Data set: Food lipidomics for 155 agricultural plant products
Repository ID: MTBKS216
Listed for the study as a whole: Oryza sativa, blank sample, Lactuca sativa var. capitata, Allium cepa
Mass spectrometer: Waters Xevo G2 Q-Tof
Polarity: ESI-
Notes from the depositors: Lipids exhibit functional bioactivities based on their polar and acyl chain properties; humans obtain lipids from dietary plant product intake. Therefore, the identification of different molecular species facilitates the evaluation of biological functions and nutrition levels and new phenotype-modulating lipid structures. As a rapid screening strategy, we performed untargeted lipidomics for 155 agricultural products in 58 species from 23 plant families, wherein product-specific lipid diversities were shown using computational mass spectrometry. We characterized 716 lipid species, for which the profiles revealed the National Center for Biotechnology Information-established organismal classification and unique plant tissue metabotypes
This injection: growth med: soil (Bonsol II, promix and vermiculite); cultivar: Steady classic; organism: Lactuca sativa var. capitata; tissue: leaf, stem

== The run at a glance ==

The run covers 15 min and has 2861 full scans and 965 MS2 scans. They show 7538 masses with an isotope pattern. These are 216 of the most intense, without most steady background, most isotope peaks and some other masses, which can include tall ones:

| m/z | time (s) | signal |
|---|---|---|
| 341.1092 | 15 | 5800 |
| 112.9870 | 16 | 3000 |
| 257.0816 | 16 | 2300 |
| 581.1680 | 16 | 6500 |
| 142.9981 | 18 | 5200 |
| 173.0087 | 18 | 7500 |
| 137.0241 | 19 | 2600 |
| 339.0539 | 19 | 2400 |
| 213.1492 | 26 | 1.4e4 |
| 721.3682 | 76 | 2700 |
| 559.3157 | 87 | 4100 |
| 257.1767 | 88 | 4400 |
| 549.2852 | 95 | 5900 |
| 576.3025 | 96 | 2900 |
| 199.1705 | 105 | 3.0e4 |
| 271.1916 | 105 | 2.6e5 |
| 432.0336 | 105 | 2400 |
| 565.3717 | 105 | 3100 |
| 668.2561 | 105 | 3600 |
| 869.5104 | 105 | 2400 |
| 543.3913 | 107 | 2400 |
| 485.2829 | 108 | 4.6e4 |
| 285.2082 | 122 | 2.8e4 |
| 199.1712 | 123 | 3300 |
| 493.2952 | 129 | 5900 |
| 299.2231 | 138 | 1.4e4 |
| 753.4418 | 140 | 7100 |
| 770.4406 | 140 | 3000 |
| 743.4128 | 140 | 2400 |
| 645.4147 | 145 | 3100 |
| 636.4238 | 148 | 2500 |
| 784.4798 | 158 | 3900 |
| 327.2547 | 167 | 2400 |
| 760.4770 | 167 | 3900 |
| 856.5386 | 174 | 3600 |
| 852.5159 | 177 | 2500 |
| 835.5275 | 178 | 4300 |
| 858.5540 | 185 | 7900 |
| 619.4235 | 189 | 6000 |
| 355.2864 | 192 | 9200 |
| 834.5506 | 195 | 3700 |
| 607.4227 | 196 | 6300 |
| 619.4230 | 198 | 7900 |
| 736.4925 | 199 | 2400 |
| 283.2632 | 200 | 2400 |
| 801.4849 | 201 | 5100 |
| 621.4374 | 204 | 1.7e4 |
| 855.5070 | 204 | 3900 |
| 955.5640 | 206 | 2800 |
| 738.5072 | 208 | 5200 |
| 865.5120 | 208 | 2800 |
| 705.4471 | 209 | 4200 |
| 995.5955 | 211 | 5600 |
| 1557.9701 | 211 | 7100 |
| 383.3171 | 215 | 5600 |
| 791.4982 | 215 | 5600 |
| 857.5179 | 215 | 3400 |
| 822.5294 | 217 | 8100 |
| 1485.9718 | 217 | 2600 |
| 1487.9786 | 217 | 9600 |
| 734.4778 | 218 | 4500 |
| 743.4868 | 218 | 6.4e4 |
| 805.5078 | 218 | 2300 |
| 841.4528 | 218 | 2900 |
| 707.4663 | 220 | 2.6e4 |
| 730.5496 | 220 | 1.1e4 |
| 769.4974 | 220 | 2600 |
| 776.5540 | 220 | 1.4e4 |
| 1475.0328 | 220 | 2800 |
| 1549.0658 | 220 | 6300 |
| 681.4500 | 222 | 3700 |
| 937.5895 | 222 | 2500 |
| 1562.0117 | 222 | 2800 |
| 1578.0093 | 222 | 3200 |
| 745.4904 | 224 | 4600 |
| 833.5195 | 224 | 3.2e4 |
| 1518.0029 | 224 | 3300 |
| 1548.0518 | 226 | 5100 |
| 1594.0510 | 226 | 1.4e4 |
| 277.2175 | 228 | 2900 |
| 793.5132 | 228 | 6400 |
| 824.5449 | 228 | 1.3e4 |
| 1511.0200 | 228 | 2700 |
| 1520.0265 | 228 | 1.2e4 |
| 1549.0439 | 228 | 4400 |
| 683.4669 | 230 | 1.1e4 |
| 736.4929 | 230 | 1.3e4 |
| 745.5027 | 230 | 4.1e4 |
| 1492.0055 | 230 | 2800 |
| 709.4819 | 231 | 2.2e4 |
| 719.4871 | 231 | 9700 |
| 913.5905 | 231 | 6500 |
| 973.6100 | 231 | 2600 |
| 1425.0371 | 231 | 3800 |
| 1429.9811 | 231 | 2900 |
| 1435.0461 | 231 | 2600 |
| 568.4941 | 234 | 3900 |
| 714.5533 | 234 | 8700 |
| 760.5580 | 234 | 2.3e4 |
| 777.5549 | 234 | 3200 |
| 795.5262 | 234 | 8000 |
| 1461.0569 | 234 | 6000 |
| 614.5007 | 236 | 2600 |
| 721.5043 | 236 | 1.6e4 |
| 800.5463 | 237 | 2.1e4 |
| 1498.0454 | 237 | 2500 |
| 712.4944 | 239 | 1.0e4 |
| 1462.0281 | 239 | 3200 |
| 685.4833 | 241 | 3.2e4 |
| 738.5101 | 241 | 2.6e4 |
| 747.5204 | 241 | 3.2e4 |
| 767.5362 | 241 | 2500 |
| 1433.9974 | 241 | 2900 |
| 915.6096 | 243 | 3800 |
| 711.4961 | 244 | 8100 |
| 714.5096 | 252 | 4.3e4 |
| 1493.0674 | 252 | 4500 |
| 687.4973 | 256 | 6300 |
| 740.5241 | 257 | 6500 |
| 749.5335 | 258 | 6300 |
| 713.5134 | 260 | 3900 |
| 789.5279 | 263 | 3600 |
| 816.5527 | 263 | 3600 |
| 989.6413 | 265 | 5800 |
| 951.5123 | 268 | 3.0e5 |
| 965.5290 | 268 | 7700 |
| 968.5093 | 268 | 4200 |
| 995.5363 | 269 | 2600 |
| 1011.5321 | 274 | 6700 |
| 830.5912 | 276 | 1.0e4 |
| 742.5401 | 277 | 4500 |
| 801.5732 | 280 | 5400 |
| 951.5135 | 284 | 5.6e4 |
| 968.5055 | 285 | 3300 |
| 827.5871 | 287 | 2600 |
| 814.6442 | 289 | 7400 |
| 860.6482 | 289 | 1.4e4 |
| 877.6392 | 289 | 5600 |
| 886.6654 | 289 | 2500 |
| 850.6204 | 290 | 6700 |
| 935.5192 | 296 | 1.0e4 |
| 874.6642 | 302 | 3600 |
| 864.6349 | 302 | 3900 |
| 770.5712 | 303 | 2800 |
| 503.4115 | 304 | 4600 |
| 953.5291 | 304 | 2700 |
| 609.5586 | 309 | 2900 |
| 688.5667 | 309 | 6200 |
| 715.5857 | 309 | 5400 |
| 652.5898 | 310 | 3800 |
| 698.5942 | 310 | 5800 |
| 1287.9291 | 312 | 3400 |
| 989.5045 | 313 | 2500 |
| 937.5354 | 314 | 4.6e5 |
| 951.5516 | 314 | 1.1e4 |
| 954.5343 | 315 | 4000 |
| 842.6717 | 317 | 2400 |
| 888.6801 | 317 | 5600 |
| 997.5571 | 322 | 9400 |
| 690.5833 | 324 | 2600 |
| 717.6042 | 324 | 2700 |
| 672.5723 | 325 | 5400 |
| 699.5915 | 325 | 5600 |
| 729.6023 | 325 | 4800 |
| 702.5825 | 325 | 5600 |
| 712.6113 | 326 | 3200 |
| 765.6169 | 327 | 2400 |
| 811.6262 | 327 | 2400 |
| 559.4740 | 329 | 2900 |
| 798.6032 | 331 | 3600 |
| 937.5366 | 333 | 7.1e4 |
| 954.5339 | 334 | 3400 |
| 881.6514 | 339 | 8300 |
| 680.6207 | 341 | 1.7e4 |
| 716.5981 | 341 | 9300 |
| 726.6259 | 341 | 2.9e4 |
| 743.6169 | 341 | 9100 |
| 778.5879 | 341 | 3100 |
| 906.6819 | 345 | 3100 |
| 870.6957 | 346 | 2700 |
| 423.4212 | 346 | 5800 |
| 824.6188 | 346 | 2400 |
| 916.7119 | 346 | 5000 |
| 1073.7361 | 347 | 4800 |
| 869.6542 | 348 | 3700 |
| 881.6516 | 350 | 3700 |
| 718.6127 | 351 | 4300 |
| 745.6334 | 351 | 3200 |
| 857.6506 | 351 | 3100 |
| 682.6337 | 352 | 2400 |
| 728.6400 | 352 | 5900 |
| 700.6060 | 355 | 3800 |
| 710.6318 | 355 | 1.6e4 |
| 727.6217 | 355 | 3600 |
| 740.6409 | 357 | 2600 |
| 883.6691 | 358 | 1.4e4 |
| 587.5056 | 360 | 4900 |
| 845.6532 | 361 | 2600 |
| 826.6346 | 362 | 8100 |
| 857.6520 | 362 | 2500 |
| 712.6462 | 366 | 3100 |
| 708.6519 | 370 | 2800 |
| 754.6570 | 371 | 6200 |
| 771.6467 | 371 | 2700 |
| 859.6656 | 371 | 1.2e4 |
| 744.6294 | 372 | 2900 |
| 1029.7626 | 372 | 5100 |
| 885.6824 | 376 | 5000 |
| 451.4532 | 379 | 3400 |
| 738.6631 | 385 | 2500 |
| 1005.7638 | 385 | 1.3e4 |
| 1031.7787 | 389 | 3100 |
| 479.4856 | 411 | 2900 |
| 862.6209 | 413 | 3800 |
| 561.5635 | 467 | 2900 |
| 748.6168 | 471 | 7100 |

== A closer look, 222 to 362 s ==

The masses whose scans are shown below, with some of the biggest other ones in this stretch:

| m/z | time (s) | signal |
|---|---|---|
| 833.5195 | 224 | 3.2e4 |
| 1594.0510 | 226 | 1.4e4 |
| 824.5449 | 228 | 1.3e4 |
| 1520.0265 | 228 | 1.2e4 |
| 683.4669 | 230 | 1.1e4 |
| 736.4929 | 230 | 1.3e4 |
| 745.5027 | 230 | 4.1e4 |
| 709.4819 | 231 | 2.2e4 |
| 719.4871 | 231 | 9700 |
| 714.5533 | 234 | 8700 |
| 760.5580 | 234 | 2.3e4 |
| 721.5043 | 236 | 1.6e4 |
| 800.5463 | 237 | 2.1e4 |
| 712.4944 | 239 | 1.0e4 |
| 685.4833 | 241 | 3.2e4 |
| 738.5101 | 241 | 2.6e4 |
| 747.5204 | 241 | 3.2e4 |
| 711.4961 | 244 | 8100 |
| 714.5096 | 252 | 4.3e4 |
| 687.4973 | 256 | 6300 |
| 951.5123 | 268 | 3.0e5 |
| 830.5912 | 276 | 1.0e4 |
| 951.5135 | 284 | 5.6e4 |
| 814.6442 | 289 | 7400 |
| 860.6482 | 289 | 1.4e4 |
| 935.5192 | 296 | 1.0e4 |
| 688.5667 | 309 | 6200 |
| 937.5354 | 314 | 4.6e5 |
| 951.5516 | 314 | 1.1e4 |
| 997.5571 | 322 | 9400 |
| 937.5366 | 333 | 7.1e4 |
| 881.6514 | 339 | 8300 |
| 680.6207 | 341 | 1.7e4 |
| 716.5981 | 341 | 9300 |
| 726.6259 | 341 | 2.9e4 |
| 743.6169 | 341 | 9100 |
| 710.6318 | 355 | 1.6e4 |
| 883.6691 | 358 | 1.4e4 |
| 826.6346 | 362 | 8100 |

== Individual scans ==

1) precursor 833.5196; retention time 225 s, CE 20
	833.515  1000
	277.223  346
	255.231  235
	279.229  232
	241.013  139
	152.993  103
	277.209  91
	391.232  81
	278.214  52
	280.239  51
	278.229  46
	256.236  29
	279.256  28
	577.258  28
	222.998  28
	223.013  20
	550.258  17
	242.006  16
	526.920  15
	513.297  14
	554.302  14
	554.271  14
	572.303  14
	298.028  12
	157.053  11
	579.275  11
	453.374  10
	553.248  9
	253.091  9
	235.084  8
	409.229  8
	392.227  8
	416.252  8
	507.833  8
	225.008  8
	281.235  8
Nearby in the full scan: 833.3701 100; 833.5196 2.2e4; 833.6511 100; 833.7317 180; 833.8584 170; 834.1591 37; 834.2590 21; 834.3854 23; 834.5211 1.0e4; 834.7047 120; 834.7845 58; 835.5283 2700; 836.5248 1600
Ion formula C43H78O13P-; adduct and structure open. This scan alone may not settle the call.

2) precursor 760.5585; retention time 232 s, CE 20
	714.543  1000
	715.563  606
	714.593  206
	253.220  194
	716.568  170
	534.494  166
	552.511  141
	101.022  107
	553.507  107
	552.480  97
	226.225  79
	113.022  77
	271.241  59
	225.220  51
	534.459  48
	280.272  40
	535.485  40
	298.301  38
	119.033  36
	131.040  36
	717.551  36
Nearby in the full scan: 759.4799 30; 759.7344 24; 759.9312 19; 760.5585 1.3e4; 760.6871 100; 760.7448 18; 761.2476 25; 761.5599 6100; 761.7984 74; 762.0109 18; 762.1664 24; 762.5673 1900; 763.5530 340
Best ion formula, uncertain: C41H78NO11-.

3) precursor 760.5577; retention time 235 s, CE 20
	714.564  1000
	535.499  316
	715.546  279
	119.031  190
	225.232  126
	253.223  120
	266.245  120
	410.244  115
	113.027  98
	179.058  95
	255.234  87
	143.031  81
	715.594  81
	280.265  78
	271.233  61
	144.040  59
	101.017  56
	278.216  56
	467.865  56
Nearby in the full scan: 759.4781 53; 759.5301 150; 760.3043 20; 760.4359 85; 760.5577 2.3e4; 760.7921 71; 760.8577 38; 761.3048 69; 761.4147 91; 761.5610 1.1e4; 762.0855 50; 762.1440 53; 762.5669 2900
Ion formula C41H78NO11-; adduct and structure open. This scan alone may not settle the call.

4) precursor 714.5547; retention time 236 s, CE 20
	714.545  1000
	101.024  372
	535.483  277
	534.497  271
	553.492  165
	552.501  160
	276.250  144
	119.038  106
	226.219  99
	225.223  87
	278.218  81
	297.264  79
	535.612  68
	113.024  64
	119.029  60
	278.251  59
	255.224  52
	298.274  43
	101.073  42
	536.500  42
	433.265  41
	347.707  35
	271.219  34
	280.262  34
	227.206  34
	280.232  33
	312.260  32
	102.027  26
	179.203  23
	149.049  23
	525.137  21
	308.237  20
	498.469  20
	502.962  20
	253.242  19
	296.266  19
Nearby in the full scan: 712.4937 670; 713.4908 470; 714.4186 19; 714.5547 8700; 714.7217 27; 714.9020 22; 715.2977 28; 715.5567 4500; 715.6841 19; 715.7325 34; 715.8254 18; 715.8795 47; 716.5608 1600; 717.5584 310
Mass differences fit C6H10O5 to 552.501. By mass alone: 101.073 C4H9N2O-.

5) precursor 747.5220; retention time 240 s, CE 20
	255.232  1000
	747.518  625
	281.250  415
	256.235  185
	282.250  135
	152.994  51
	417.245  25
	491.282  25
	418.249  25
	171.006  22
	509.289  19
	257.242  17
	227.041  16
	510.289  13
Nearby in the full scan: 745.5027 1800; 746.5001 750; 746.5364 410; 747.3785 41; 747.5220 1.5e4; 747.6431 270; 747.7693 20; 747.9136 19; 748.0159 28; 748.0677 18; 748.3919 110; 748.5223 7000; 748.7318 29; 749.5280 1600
Best ion formula, uncertain: C40H76O10P-.

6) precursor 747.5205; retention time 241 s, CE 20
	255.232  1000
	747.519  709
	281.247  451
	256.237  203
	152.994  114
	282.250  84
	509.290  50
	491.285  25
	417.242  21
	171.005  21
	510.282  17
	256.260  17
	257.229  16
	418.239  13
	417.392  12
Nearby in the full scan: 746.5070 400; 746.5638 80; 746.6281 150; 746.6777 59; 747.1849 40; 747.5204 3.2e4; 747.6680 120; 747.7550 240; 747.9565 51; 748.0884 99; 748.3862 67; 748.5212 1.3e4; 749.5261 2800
Fragment formulas: 509.290 C24H46O9P-, 281.247 C18H33O2-, 255.232 C16H31O2-. Best ion formula, uncertain: C40H76O10P-.

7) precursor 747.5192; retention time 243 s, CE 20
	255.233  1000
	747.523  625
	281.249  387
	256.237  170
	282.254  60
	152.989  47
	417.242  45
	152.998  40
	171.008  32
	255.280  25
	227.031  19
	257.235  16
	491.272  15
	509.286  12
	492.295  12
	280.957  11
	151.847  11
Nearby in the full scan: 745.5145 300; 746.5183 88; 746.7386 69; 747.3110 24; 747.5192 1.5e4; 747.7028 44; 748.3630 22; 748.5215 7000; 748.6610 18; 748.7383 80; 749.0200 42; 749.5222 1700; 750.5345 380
Best ion formula, uncertain: C40H76O10P-.

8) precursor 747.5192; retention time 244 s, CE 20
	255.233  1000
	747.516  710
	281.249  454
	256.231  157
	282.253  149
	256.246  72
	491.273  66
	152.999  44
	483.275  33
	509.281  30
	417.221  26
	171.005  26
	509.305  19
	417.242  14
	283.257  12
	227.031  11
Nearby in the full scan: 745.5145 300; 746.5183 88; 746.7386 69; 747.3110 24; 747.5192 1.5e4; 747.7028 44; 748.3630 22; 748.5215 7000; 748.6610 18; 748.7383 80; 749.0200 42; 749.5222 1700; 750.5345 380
Best ion formula, uncertain: C40H76O10P-.

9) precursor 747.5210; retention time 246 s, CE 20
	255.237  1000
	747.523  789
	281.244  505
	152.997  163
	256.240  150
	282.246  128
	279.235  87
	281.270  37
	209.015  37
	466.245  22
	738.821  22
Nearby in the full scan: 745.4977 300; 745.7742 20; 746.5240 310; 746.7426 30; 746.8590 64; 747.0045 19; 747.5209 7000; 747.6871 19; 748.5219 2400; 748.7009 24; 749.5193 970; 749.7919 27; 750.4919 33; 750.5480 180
Ion formula C40H76O10P-; adduct and structure open. This scan alone may not settle the call. Much of the strong signal is not assigned to this ion.

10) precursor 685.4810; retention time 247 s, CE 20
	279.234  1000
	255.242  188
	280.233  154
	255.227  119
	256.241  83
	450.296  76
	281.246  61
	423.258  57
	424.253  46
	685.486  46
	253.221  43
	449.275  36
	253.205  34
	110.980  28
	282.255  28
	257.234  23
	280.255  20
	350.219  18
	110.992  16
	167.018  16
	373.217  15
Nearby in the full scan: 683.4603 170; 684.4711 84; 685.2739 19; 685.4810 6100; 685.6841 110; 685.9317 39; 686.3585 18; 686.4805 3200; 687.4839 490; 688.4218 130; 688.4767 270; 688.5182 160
C38H70O8P-; most likely C38H71O8P as [M-H]-. No structure assigned. Confidence 0.92. Class: Glycerophospholipids.
Candidates for C38H71O8P [M-H]-, with the chance of each:
  CCCCCC=CCC=CCCCCCCCC(=O)OCC(COP(=O)(O)OC)OC(=O)CCCCCCCCCCCCCCC (in silico), p=0.13
  CCCCCCC=CCCCCCCCC(=O)OCC(COP(=O)(O)OC)OC(=O)CCCCCCCC=CCCCCCCCC, p=0.11
  CCCCCCCC=CCCCCCCCC(=O)OCC(COP(=O)(O)OC)OC(=O)CCCCCCCC=CCCCCCCC, p=0.04
  not listed, p=0.72

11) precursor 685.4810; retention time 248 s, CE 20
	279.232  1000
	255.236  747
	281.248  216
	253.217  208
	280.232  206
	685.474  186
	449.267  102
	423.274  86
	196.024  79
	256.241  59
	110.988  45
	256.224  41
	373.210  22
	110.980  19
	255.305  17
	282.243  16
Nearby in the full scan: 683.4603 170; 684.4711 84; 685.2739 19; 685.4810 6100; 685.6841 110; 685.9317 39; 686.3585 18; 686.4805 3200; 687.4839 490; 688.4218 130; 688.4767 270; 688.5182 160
Fragments: 281.248 C18H33O2-, 279.232 C18H31O2-, 253.217 C16H29O2-. C38H70O8P-; most likely C38H71O8P as [M-H]-. No structure assigned. Confidence 0.98.
Candidates for C38H71O8P [M-H]-, with the chance of each:
  CCCCCC=CCC=CCCCCCCCC(=O)OCC(COP(=O)(O)OC)OC(=O)CCCCCCCCCCCCCCC (in silico), p=0.13
  CCCCCCC=CCCCCCCCC(=O)OCC(COP(=O)(O)OC)OC(=O)CCCCCCCC=CCCCCCCCC, p=0.11
  CCCCCCCC=CCCCCCCCC(=O)OCC(COP(=O)(O)OC)OC(=O)CCCCCCCC=CCCCCCCC, p=0.04
  not listed, p=0.72

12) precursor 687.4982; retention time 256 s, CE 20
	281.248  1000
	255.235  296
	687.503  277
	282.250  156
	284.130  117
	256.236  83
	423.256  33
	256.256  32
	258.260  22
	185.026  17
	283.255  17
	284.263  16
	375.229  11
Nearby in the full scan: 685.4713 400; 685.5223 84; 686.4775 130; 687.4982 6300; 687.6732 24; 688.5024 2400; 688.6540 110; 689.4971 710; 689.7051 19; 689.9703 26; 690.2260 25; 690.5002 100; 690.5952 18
[M-H]- of C38H73O8P; a weak lead is CCCCCCC=CCCCCCCCCCC(=O)OC(COC(=O)CCCCCCCCCCCCCCC)COP(=O)(O)OC or something close to it. Confidence 0.58.

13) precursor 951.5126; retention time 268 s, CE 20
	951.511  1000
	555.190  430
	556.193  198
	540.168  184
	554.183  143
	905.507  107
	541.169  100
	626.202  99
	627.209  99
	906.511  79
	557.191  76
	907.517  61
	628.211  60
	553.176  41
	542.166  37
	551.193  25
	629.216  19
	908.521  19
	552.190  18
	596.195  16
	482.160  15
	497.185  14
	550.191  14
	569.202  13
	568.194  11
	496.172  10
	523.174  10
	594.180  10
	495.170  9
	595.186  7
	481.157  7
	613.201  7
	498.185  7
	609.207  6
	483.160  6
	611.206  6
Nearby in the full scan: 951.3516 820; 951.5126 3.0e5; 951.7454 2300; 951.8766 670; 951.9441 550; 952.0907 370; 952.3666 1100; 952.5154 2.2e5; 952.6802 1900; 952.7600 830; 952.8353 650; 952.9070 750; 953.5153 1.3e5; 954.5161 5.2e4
Mass differences fit CO2 to 907.517, CH2O2 to 905.507.

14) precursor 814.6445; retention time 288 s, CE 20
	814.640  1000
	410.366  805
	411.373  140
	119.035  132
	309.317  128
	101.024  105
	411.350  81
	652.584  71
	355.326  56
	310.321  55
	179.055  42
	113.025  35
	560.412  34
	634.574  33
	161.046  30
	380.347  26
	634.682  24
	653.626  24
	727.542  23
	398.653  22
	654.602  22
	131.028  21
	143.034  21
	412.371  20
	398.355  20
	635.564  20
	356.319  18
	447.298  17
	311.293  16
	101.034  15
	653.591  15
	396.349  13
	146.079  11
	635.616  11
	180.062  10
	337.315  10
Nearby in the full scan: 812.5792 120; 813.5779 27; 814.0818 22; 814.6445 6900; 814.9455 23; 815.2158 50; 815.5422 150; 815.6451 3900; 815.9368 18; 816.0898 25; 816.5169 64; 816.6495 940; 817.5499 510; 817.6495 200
Assigned ions: 410.366 C25H48NO3-, 119.035 C4H7O4-. Tentatively the lipid HexCer 40:1;O4 (C46H89NO10, [M-H]-). Confidence 0.64.

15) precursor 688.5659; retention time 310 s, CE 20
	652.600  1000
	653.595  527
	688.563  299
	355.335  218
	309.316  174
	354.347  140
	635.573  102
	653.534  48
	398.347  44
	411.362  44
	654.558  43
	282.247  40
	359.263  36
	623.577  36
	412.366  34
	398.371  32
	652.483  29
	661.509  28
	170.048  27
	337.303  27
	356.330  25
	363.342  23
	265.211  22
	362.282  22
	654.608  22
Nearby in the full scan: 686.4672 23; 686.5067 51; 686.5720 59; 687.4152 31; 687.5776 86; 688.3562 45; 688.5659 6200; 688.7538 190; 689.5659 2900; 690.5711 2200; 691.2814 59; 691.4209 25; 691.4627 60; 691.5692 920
Best ion formula, uncertain: C40H79ClNO5-. This ion alone may not settle the call.

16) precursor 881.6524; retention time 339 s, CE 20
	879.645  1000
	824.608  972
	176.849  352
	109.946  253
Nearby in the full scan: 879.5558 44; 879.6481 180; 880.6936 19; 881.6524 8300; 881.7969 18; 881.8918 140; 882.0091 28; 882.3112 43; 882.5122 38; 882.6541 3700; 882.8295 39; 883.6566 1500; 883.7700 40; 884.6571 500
Best ion formula, uncertain: C54H89O9-. This scan alone may not settle the call. Much of the strong signal is not assigned to this ion.

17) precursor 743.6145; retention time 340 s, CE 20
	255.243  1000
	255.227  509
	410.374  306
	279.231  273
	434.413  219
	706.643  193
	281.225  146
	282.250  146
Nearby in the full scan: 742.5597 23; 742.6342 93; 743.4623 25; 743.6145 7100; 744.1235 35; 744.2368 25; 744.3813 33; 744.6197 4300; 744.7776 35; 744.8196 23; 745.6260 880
Best ion formula, uncertain: C47H83O6-. This scan alone may not settle the call. Much of the strong signal is not assigned to this ion.

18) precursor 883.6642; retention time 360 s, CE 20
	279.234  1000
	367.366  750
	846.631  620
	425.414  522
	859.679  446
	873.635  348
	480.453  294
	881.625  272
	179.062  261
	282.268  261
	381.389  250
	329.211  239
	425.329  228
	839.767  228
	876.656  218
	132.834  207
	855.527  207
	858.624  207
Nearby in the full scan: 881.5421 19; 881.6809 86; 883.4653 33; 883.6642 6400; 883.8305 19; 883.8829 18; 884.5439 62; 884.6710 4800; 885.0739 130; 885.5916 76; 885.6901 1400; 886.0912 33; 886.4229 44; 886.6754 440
Best ion formula, uncertain: C54H91O9-. This scan alone may not settle the call.

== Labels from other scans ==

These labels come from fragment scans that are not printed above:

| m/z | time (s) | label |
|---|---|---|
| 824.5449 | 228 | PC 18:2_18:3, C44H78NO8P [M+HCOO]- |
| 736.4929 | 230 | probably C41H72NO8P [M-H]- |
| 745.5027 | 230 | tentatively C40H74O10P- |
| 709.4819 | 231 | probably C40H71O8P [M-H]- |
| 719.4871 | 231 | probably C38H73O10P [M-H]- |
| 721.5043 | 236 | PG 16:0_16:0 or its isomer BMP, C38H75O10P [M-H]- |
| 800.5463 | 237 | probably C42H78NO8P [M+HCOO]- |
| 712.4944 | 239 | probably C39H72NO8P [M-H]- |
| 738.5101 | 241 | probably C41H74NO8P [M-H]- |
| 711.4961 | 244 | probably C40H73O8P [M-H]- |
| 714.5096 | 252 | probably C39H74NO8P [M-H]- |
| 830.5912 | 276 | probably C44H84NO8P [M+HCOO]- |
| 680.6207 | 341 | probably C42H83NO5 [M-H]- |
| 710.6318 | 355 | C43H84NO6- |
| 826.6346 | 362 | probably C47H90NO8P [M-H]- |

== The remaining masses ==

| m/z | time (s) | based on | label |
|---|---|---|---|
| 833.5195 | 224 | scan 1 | probably C43H78O13P- |
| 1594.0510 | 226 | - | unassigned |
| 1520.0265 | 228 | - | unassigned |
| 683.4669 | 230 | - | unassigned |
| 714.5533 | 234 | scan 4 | unassigned |
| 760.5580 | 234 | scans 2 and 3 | tentatively C41H78NO11- |
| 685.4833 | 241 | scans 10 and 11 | probably C38H71O8P [M-H]- |
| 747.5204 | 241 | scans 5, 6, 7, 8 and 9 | tentatively C40H76O10P- |
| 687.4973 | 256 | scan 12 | tentatively CCCCCCC=CCCCCCCCCCC(=O)OC(COC(=O)CCCCCCCCCCCCCCC)COP(=O)(O)OC or an isomer, C38H73O8P [M-H]- |
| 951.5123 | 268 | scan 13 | unassigned |
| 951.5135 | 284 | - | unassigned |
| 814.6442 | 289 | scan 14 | tentatively HexCer 40:1;O4, C46H89NO10 [M-H]- |
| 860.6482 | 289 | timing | probably [M+HCOO]- of the molecule that gives 814.6442 (tentatively HexCer 40:1;O4) |
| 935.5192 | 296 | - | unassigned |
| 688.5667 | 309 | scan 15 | tentatively C40H79ClNO5- |
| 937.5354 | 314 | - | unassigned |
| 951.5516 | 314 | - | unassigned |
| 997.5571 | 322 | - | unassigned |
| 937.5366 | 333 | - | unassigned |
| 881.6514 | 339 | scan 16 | tentatively C54H89O9- (the spectrum may be mixed) |
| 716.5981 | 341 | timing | probably [M+Cl]- of the molecule that gives 680.6207 (C42H83NO5) |
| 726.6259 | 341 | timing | probably [M+HCOO]- of the molecule that gives 680.6207 (C42H83NO5) |
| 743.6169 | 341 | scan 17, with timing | tentatively C47H83O6- (the spectrum may be mixed), though it may just be [M+NO3]- of the molecule that gives 680.6207 (C42H83NO5) |
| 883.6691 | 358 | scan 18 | tentatively C54H91O9- |

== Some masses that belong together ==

- At 289 s, 2 masses probably come from one molecule, tentatively HexCer 40:1;O4 (C46H89NO10): 814.6442 [M-H]- and 860.6482 [M+HCOO]-.
- At 341 s, 3 masses probably come from one molecule, C42H83NO5: 680.6207 [M-H]-, 726.6259 [M+HCOO]- and 716.5981 [M+Cl]-.